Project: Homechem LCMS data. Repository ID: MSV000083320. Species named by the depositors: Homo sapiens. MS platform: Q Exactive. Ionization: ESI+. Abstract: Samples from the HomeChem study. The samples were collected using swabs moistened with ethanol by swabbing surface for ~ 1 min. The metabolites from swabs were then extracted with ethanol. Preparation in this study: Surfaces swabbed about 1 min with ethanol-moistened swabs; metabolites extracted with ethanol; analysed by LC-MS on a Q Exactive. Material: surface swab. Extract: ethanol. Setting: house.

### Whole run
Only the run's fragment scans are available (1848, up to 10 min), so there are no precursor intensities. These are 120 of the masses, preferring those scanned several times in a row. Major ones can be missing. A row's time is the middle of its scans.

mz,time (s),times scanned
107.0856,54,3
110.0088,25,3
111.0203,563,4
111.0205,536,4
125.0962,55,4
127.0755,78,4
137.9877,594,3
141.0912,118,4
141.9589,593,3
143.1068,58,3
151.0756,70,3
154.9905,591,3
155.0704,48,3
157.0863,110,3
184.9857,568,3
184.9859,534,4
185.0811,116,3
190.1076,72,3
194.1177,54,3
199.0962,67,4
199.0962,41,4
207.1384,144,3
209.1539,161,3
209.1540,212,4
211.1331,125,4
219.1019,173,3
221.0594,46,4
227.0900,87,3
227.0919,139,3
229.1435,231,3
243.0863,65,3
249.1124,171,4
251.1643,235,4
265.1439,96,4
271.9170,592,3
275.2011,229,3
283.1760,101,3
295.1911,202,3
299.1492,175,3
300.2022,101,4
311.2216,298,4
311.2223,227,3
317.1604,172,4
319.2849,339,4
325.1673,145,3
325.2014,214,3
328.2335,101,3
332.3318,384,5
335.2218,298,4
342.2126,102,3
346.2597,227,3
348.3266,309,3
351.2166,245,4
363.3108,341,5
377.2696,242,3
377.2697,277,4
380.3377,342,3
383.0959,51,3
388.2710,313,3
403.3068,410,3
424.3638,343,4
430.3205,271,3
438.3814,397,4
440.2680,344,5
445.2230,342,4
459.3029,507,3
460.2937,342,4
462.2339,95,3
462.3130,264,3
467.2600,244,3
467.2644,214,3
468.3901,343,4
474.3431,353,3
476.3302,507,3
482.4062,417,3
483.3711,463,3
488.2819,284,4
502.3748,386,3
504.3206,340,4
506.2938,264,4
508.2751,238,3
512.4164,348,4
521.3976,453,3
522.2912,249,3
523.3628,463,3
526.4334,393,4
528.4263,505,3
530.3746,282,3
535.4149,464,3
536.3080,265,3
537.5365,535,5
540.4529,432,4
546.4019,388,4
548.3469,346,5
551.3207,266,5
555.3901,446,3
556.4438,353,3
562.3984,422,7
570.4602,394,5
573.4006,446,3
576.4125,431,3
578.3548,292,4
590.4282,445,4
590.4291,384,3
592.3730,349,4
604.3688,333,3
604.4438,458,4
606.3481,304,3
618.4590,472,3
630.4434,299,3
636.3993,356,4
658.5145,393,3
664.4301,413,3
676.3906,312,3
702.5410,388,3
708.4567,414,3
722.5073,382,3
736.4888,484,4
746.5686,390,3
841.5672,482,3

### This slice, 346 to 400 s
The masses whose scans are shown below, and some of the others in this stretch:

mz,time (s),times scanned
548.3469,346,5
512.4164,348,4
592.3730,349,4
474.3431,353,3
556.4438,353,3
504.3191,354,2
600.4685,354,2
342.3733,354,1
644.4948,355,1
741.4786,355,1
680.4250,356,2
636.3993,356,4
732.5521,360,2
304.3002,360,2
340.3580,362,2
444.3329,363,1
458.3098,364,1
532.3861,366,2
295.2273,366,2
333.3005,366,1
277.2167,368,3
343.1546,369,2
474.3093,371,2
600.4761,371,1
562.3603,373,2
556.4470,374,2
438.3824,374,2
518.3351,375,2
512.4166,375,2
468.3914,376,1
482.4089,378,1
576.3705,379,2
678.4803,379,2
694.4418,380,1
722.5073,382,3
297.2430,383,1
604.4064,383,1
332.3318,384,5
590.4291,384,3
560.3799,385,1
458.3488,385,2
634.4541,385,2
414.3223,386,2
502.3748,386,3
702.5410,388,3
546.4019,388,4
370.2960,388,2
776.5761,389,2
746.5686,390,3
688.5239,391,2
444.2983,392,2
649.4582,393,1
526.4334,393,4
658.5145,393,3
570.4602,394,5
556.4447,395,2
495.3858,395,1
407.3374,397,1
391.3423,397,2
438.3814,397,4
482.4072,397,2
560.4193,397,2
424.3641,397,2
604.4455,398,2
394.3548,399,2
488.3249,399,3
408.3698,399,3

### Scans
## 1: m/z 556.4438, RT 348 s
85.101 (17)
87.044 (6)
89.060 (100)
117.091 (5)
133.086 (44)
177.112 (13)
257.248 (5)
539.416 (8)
Ion formula C28H62NO9+; adduct and structure open. Estimated probability 1.00.
Peak formulas, by exact mass:
  85.101 = C6H13+
  87.044 = C4H7O2+
  89.060 = C4H9O2+
  117.091 = C6H13O2+
  133.086 = C6H13O3+
  177.112 = C8H17O4+
  257.248 = C16H33O2+
  539.416 = C28H59O9+ (loss of NH3)

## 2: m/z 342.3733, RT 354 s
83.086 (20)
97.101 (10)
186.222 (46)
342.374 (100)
Ion formula C22H48NO+; adduct and structure open. Estimated probability 1.00.
Chance of each structure for C22H48NO [M]+:
  CCCCCCCCCC[N+](C)(C)CCCCCCCCCCO (in silico), p=0.13
  decyl-(2-hydroxydecyl)-dimethylazanium, CCCCCCCCCC[N+](C)(C)CC(O)CCCCCCCC, p=0.08
  other, p=0.79
Peak formulas, by exact mass:
  83.086 = C6H11+
  97.101 = C7H13+
  186.222 = C12H28N+
  342.374 = precursor

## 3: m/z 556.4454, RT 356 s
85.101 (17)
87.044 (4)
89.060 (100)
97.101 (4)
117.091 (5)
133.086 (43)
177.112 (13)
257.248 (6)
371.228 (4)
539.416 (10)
Ion formula C28H62NO9+; adduct and structure open. Estimated probability 1.00. Likely class: Organooxygen compounds.
Peak formulas, by exact mass:
  85.101 = C6H13+
  87.044 = C4H7O2+
  89.060 = C4H9O2+
  97.101 = C7H13+
  117.091 = C6H13O2+
  133.086 = C6H13O3+
  177.112 = C8H17O4+
  257.248 = C16H33O2+
  371.228 = C16H35O9+
  539.416 = C28H59O9+ (loss of NH3)

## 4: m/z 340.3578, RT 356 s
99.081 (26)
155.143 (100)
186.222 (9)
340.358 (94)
Ion formula C22H46NO+; adduct and structure open. Estimated probability 0.99.
Peak formulas, by exact mass:
  99.081 = C6H11O+
  155.143 = C10H19O+
  186.222 = C12H28N+
  340.358 = precursor

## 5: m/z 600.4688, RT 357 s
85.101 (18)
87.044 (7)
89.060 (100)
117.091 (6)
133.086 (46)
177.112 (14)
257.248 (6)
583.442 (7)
Ion formula C30H66NO10+; adduct and structure open. Estimated probability 1.00. Likely class: Organooxygen compounds.
Peak formulas, by exact mass:
  85.101 = C6H13+
  87.044 = C4H7O2+
  89.060 = C4H9O2+
  117.091 = C6H13O2+
  133.086 = C6H13O3+
  177.112 = C8H17O4+
  257.248 = C16H33O2+
  583.442 = C30H63O10+ (loss of NH3)

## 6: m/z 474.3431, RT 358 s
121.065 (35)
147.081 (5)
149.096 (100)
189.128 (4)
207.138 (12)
Precursor ion composition C25H48NO7+; no structure assigned.
Peak formulas, by exact mass:
  121.065 = C8H9O+
  147.081 = C10H11O+
  149.096 = C10H13O+
  189.128 = C13H17O+
  207.138 = C13H19O2+

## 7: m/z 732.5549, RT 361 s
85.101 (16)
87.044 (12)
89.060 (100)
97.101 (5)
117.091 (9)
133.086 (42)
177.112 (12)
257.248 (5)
Formula only (level 4): ion C40H79NO8P+; adduct uncertain.
Peak formulas, by exact mass:
  85.101 = C6H13+
  87.044 = C4H7O2+
  97.101 = C7H13+
  117.091 = C6H13O2+
  257.248 = C16H33O2+

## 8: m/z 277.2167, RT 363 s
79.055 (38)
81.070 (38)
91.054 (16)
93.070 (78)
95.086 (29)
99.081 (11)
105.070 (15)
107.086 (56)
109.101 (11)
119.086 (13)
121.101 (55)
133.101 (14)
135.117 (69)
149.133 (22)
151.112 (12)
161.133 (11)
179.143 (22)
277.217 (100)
Ion formula C18H29O2+; adduct and structure open. Estimated probability 1.00.
Peak formulas, by exact mass:
  79.055 = C6H7+
  81.070 = C6H9+
  91.054 = C7H7+
  93.070 = C7H9+
  95.086 = C7H11+
  99.081 = C6H11O+
  105.070 = C8H9+
  107.086 = C8H11+
  109.101 = C8H13+
  119.086 = C9H11+
  121.101 = C9H13+
  133.101 = C10H13+
  135.117 = C10H15+
  149.133 = C11H17+
  151.112 = C10H15O+
  161.133 = C12H17+
  179.143 = C12H19O+ (loss of C6H10O)
  277.217 = precursor

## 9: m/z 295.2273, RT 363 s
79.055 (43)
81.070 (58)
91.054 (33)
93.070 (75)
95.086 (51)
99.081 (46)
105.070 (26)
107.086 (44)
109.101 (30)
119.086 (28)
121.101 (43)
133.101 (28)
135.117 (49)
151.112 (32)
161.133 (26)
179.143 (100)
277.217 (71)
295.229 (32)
Ion C18H31O3+, likely [M+H]+ of C18H30O3; structure open. Estimated probability 0.93.
Peak formulas, by exact mass:
  79.055 = C6H7+
  81.070 = C6H9+
  91.054 = C7H7+
  93.070 = C7H9+
  95.086 = C7H11+
  99.081 = C6H11O+
  105.070 = C8H9+
  107.086 = C8H11+
  109.101 = C8H13+
  119.086 = C9H11+
  121.101 = C9H13+
  133.101 = C10H13+
  135.117 = C10H15+
  151.112 = C10H15O+
  161.133 = C12H17+
  179.143 = C12H19O+
  277.217 = C18H29O2+ (loss of H2O)
  295.229 = precursor

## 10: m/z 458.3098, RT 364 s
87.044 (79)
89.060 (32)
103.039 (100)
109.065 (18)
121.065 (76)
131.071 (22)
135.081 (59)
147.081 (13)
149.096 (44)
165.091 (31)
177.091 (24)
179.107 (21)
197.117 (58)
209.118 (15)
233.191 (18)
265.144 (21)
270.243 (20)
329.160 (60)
Ion formula C24H44NO7+; adduct and structure open. Estimated probability 0.93.
Peak formulas, by exact mass:
  87.044 = C4H7O2+
  103.039 = C4H7O3+
  109.065 = C7H9O+
  121.065 = C8H9O+
  131.071 = C6H11O3+
  135.081 = C9H11O+
  147.081 = C10H11O+
  149.096 = C10H13O+
  165.091 = C10H13O2+
  177.091 = C11H13O2+
  179.107 = C11H15O2+
  197.117 = C11H17O3+
  209.118 = C12H17O3+
  233.191 = C16H25O+
  270.243 = C16H32NO2+
  329.160 = C16H25O7+

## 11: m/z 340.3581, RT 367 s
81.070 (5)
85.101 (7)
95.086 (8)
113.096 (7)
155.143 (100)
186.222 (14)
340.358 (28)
Ion formula C22H46NO+; adduct and structure open. Estimated probability 1.00.
Peak formulas, by exact mass:
  81.070 = C6H9+
  85.101 = C6H13+
  95.086 = C7H11+
  113.096 = C7H13O+
  155.143 = C10H19O+
  186.222 = C12H28N+
  340.358 = precursor

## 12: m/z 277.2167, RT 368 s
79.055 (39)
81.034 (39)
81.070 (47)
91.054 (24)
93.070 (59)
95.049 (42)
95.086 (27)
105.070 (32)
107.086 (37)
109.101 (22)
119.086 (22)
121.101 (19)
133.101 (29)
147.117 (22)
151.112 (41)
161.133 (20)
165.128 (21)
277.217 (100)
Ion formula C18H29O2+; adduct and structure open. Estimated probability 1.00.
Peak formulas, by exact mass:
  79.055 = C6H7+
  81.034 = C5H5O+
  81.070 = C6H9+
  91.054 = C7H7+
  93.070 = C7H9+
  95.049 = C6H7O+
  95.086 = C7H11+
  105.070 = C8H9+
  107.086 = C8H11+
  109.101 = C8H13+
  119.086 = C9H11+
  121.101 = C9H13+
  133.101 = C10H13+
  147.117 = C11H15+
  151.112 = C10H15O+
  161.133 = C12H17+
  165.128 = C11H17O+
  277.217 = precursor

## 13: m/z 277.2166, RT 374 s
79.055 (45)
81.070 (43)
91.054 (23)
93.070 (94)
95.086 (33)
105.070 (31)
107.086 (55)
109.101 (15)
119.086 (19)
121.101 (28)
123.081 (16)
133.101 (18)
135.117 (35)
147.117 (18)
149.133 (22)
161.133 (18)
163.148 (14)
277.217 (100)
Ion formula C18H29O2+; adduct and structure open. Estimated probability 1.00.
Peak formulas, by exact mass:
  79.055 = C6H7+
  81.070 = C6H9+
  91.054 = C7H7+
  93.070 = C7H9+
  95.086 = C7H11+
  105.070 = C8H9+
  107.086 = C8H11+
  109.101 = C8H13+
  119.086 = C9H11+
  121.101 = C9H13+
  123.081 = C8H11O+
  133.101 = C10H13+
  135.117 = C10H15+
  147.117 = C11H15+
  149.133 = C11H17+
  161.133 = C12H17+
  163.148 = C12H19+
  277.217 = precursor

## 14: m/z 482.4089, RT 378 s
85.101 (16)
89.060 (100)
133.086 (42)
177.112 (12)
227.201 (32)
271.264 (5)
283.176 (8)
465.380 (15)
Ion C25H56NO7+, likely [M+NH4]+ of C25H52O7; structure open. Estimated probability 0.97. Likely class: Organooxygen compounds.
Peak formulas, by exact mass:
  85.101 = C6H13+
  227.201 = C14H27O2+
  283.176 = C12H27O7+
  465.380 = C25H53O7+ (loss of NH3)

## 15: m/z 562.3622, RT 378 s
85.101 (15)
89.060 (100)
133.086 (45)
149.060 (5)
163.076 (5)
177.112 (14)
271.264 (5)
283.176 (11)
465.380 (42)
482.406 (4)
Ion C25H56NO10S+, likely [M+NH4]+ of C25H52O10S; structure open. Estimated probability 0.92.
Chance of each structure for C25H52O10S [M+NH4]+:
  CCCCCCCCCCCCCOCCOCCOCCOCCOCCOCCOS(=O)(=O)O, p=0.47
  other, p=0.53
Peak formulas, by exact mass:
  85.101 = C6H13+
  89.060 = C4H9O2+
  133.086 = C6H13O3+
  149.060 = C9H9O2+
  163.076 = C10H11O2+
  177.112 = C8H17O4+
  271.264 = C17H35O2+
  283.176 = C12H27O7+
  465.380 = C25H53O7+ (loss of H3NO3S)

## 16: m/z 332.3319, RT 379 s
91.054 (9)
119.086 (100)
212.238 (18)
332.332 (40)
Ion formula C23H42N+; adduct and structure open. Estimated probability 1.00.
Peak formulas, by exact mass:
  91.054 = C7H7+
  119.086 = C9H11+
  212.238 = C14H30N+
  332.332 = precursor

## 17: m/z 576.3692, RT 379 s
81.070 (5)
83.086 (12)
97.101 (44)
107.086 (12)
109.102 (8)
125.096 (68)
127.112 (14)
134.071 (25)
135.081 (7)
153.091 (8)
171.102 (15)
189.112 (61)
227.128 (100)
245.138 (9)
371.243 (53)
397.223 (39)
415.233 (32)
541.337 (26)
Small ions: 171.102 C9H15O3+, 135.081 C9H11O+, 134.071 C7H8N3+, 127.112 C8H15O+, 125.096 C8H13O+, 109.102 C8H13+, 107.086 C8H11+, 97.101 C7H13+, 83.086 C6H11+, 81.070 C6H9+.

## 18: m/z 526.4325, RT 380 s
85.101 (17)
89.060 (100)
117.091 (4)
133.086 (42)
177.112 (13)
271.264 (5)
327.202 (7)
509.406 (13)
Ion C27H60NO8+, likely [M+NH4]+ of C27H56O8; structure open. Estimated probability 0.96. Likely class: Organooxygen compounds.
Chance of each structure for C27H56O8 [M+NH4]+:
  CCCCCCCCCCCCCOCCOCCOCCOCCOCCOCCOCCO, p=0.19
  CCCCCCCCCCCC(C)OCCOCCOCCOCCOCCOCCOCCO (in silico), p=0.10
  other, p=0.71
Peak formulas, by exact mass:
  85.101 = C6H13+
  117.091 = C6H13O2+
  271.264 = C17H35O2+
  327.202 = C14H31O8+
  509.406 = C27H57O8+ (loss of NH3)

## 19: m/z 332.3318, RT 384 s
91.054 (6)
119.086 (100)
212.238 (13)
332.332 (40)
Ion formula C23H42N+; adduct and structure open. Estimated probability 1.00. Likely class: Benzene and substituted derivatives.
Peak formulas, by exact mass:
  91.054 = C7H7+
  119.086 = C9H11+
  212.238 = C14H30N+
  332.332 = precursor

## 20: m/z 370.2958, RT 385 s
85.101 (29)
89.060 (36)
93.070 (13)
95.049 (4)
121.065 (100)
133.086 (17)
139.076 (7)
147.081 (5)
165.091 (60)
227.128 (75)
Ion C21H40NO4+, likely [M+NH4]+ of C21H36O4; structure open. Estimated probability 0.99. Likely class: Phenol ethers.
Chance of each structure for C21H36O4 [M+NH4]+:
  CCCCCCC(C)(C)c1ccc(OCCOCCOCCO)cc1, p=0.29
  other, p=0.71
Peak formulas, by exact mass:
  85.101 = C6H13+
  93.070 = C7H9+
  95.049 = C6H7O+
  121.065 = C8H9O+
  139.076 = C8H11O2+
  147.081 = C10H11O+
  165.091 = C10H13O2+
  227.128 = C12H19O4+

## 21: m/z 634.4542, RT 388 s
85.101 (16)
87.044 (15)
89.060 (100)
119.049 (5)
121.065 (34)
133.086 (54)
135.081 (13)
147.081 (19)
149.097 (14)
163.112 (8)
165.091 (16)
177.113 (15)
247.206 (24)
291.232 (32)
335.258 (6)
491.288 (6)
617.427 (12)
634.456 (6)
Level 2: Nonoxynol-9 | C33H60O10 | [M+NH4]+ | CCCCCCCCCc1ccc(OCCOCCOCCOCCOCCOCCOCCOCCOCCO)cc1. Belongs to Phenol ethers.
Peak formulas, by exact mass:
  85.101 = C6H13+ from *CCCCCC
  87.044 = C4H7O2+
  89.060 = C4H9O2+ from *CCOCCO
  119.049 = C8H7O+
  121.065 = C8H9O+
  133.086 = C6H13O3+ from *CCOCCOCCO
  135.081 = C9H11O+
  147.081 = C10H11O+
  149.097 = C10H13O+
  163.112 = C11H15O+
  165.091 = C10H13O2+
  177.113 = C8H17O4+ from *CCOCCOCCOCCO
  247.206 = C17H27O+ from *CCOc1ccc(CCCCCCCCC)cc1
  291.232 = C19H31O2+ from *CCOCCOc1ccc(CCCCCCCCC)cc1
  335.258 = C21H35O3+ from *CCOCCOCCOc1ccc(CCCCCCCCC)cc1
  491.288 = C24H43O10+ from *c1ccc(OCCOCCOCCOCCOCCOCCOCCOCCOCCO)cc1
  617.427 = C33H61O10+ (loss of NH3)
  634.456 = precursor

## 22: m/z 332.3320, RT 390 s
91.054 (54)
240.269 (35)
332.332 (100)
[M]+ of C23H42N: Benzyl-dimethyl-tetradecylammonium, CCCCCCCCCCCCCC[N+](C)(C)Cc1ccccc1, or an isomer much like it. Estimated probability 0.99.
Peak formulas, by exact mass:
  91.054 = C7H7+
  240.269 = C16H34N+ (loss of C7H8)
  332.332 = precursor

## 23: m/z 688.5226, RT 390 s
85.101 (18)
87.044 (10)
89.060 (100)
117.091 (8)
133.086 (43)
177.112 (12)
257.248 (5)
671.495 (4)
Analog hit: Polidocanol | CCCCCCCCCCCCOCCOCCOCCOCCOCCOCCOCCOCCOCCO | [M+NH4]+ | delta +88.0524 | +C4H8O2. That gives C34H70O12 ([M+NH4]+). The link is tentative.
Peak formulas, by exact mass:
  85.101 = C6H13+
  87.044 = C4H7O2+
  89.060 = C4H9O2+
  117.091 = C6H13O2+
  133.086 = C6H13O3+
  177.112 = C8H17O4+
  257.248 = C16H33O2+
  671.495 = C34H71O12+ (loss of NH3)

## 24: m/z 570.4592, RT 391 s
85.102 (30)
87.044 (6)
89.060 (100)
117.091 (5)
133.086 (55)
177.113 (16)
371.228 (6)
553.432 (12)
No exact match. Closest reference: Polidocanol, CCCCCCCCCCCCOCCOCCOCCOCCOCCOCCOCCOCCOCCO ([M+NH4]+ 600.4681), shifted by -30.0106 (-CH2O). Likely C29H60O9, observed as [M+NH4]+. Treat the relationship as a lead only.
Peak formulas, by exact mass:
  85.102 = C6H13+
  87.044 = C4H7O2+
  89.060 = C4H9O2+
  117.091 = C6H13O2+
  133.086 = C6H13O3+
  177.113 = C8H17O4+
  371.228 = C16H35O9+
  553.432 = C29H61O9+ (loss of NH3)

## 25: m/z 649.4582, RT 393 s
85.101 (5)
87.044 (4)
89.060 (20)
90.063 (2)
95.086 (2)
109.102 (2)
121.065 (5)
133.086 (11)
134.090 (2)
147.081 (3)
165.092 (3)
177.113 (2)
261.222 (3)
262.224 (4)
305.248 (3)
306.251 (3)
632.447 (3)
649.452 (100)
Small ions: 165.092 C10H13O2+, 133.086 C6H13O3+, 121.065 C8H9O+, 109.102 C8H13+, 95.086 C7H11+, 89.060 C4H9O2+, 87.044 C4H7O2+, 85.101 C6H13+.

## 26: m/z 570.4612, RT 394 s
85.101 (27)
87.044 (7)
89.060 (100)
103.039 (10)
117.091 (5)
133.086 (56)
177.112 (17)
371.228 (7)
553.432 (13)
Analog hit: Polidocanol | CCCCCCCCCCCCOCCOCCOCCOCCOCCOCCOCCOCCOCCO | [M+NH4]+ | delta -30.0106 | -CH2O. So [M+NH4]+ of C29H60O9. The link is tentative.
Peak formulas, by exact mass:
  85.101 = C6H13+
  87.044 = C4H7O2+
  89.060 = C4H9O2+
  117.091 = C6H13O2+
  133.086 = C6H13O3+
  177.112 = C8H17O4+
  371.228 = C16H35O9+
  553.432 = C29H61O9+ (loss of NH3)

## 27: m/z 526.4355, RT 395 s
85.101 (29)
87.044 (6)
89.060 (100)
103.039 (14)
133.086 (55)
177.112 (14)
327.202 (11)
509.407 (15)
Ion C27H60NO8+, likely [M+NH4]+ of C27H56O8; structure open. Estimated probability 0.95. Likely class: Organooxygen compounds.
Chance of each structure for C27H56O8 [M+NH4]+:
  CCCCCCCCCCCCCOCCOCCOCCOCCOCCOCCOCCO, p=0.19
  CCCCCCCCCCCC(C)OCCOCCOCCOCCOCCOCCOCCO (in silico), p=0.10
  other, p=0.71
Peak formulas, by exact mass:
  85.101 = C6H13+
  87.044 = C4H7O2+
  103.039 = C4H7O3+
  327.202 = C14H31O8+
  509.407 = C27H57O8+ (loss of NH3)

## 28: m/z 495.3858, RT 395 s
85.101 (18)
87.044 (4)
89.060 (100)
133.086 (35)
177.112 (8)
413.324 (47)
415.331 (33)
Small ions: 133.086 C6H13O3+, 89.060 C4H9O2+, 85.101 C6H13+.

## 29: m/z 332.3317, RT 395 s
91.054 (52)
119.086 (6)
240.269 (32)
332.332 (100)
[M]+ of C23H42N: Benzyl-dimethyl-tetradecylammonium, CCCCCCCCCCCCCC[N+](C)(C)Cc1ccccc1, or an isomer much like it. Estimated probability 0.99. Likely class: Benzene and substituted derivatives.
Peak formulas, by exact mass:
  91.054 = C7H7+
  119.086 = C9H11+
  240.269 = C16H34N+ (loss of C7H8)
  332.332 = precursor

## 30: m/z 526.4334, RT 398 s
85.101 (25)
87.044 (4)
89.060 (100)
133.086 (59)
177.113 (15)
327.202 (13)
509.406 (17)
Ion C27H60NO8+, likely [M+NH4]+ of C27H56O8; structure open. Estimated probability 0.96. Likely class: Organooxygen compounds.
Chance of each structure for C27H56O8 [M+NH4]+:
  CCCCCCCCCCCCCOCCOCCOCCOCCOCCOCCOCCO, p=0.19
  CCCCCCCCCCCC(C)OCCOCCOCCOCCOCCOCCOCCO (in silico), p=0.10
  other, p=0.71
Peak formulas, by exact mass:
  85.101 = C6H13+
  87.044 = C4H7O2+
  327.202 = C14H31O8+
  509.406 = C27H57O8+ (loss of NH3)

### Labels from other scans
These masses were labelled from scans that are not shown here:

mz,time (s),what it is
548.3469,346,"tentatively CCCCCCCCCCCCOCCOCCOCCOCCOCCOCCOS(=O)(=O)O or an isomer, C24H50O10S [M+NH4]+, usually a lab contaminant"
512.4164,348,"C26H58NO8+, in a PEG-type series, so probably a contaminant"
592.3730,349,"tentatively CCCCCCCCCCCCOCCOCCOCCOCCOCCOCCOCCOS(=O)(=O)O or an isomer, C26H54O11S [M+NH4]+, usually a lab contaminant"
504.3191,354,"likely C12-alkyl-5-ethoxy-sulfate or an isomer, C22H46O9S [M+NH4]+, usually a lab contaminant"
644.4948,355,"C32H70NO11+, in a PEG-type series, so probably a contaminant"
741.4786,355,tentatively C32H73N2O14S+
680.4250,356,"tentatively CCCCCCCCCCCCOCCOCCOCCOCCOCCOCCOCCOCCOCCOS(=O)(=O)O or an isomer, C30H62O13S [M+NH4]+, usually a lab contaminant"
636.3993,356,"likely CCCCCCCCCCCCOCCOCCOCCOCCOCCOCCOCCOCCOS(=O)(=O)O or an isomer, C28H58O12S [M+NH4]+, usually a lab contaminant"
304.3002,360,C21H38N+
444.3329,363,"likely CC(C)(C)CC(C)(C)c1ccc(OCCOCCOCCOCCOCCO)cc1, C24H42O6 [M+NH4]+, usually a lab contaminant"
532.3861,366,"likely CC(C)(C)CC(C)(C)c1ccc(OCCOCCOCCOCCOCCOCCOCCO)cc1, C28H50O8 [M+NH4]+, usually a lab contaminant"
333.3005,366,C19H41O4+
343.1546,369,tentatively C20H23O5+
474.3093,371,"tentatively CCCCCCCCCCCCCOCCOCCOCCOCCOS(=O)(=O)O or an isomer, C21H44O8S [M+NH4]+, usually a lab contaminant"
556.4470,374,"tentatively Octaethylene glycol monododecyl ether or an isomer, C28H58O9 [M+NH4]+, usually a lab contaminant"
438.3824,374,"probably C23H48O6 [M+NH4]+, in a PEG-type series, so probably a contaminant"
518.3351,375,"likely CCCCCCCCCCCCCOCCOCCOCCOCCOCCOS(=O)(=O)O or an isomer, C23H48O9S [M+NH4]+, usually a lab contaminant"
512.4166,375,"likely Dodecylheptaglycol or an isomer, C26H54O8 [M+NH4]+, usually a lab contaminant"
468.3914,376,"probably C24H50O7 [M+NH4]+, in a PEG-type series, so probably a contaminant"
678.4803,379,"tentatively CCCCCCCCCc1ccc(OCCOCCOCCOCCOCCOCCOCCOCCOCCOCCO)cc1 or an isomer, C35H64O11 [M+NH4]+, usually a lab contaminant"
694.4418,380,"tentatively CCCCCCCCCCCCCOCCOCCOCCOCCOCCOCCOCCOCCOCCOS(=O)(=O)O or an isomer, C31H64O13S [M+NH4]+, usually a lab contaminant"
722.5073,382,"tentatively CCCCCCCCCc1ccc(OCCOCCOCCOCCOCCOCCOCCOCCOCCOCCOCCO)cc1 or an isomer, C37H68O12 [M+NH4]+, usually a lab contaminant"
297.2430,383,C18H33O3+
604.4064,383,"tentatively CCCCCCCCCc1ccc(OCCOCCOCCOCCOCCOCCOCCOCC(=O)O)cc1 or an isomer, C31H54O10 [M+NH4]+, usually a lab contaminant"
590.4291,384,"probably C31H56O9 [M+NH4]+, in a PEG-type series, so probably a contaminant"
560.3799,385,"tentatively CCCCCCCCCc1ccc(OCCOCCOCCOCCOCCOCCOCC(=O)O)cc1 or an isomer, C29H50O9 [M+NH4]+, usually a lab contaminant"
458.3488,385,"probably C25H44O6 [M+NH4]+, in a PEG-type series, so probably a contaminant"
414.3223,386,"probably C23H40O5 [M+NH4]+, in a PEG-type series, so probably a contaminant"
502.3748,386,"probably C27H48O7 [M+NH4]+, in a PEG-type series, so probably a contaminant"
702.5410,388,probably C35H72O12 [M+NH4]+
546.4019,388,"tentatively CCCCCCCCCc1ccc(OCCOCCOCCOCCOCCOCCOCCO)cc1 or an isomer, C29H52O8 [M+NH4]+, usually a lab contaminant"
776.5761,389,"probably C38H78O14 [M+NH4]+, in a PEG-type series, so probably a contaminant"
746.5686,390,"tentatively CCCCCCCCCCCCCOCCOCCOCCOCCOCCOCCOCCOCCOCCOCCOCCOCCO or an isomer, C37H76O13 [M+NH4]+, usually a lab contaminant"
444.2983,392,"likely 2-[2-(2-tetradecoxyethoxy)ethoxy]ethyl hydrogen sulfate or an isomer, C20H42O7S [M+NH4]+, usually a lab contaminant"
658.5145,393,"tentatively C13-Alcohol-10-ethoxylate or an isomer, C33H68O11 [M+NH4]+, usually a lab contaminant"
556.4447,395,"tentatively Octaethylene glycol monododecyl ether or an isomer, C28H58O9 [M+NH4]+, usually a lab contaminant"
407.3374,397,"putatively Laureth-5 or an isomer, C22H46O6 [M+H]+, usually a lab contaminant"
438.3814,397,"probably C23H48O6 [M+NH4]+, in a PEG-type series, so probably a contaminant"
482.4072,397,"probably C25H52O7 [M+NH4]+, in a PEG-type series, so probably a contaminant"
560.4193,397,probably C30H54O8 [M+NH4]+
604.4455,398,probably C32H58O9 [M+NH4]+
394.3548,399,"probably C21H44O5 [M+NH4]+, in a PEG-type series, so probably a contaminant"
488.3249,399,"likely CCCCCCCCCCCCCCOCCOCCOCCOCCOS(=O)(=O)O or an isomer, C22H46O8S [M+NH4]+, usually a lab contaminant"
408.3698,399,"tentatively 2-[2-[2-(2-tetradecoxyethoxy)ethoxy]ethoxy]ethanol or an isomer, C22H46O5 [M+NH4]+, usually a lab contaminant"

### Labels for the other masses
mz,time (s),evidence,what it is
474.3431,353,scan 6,C25H48NO7+
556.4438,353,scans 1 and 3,"C28H62NO9+, in a PEG-type series, so probably a contaminant"
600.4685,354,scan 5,"C30H66NO10+, in a PEG-type series, so probably a contaminant"
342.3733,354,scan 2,C22H48NO+
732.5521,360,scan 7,C40H79NO8P+
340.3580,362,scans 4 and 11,C22H46NO+
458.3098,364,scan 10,C24H44NO7+
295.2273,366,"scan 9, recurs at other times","probably C18H30O3 [M+H]+ (perhaps background, or a peak's tail)"
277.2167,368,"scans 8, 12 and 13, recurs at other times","C18H29O2+ (perhaps background, or a peak's tail)"
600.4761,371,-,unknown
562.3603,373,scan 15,probably C25H52O10S [M+NH4]+
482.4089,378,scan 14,"probably C25H52O7 [M+NH4]+, in a PEG-type series, so probably a contaminant"
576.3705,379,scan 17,unknown
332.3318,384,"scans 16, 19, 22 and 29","Benzyl-dimethyl-tetradecylammonium or an isomer, C23H42N [M]+, usually a lab contaminant"
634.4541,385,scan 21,"putatively Nonoxynol-9, C33H60O10 [M+NH4]+, usually a lab contaminant"
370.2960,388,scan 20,"probably C21H36O4 [M+NH4]+, in a PEG-type series, so probably a contaminant"
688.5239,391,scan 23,"probably C34H70O12 [M+NH4]+, in a PEG-type series, so probably a contaminant"
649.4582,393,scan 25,unknown
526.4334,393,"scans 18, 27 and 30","probably C27H56O8 [M+NH4]+, in a PEG-type series, so probably a contaminant"
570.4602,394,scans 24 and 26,"probably C29H60O9 [M+NH4]+, in a PEG-type series, so probably a contaminant"
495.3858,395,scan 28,unknown
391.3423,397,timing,"probably [M+H]+ of the molecule that gives 408.3698 (C22H46O5), usually a lab contaminant"
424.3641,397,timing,"probably [M+NH4]+ of the molecule that gives 407.3374 (putatively Laureth-5 or an isomer), usually a lab contaminant"

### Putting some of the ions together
- At 397 s, 2 masses probably come from one molecule, putatively Laureth-5 or an isomer (C22H46O6), usually a lab contaminant: 407.3374 [M+H]+ and 424.3641 [M+NH4]+.
- At 399 s, 2 masses probably come from one molecule, tentatively 2-[2-[2-(2-tetradecoxyethoxy)ethoxy]ethoxy]ethanol or an isomer (C22H46O5), usually a lab contaminant: 408.3698 [M+NH4]+ and 391.3423 [M+H]+.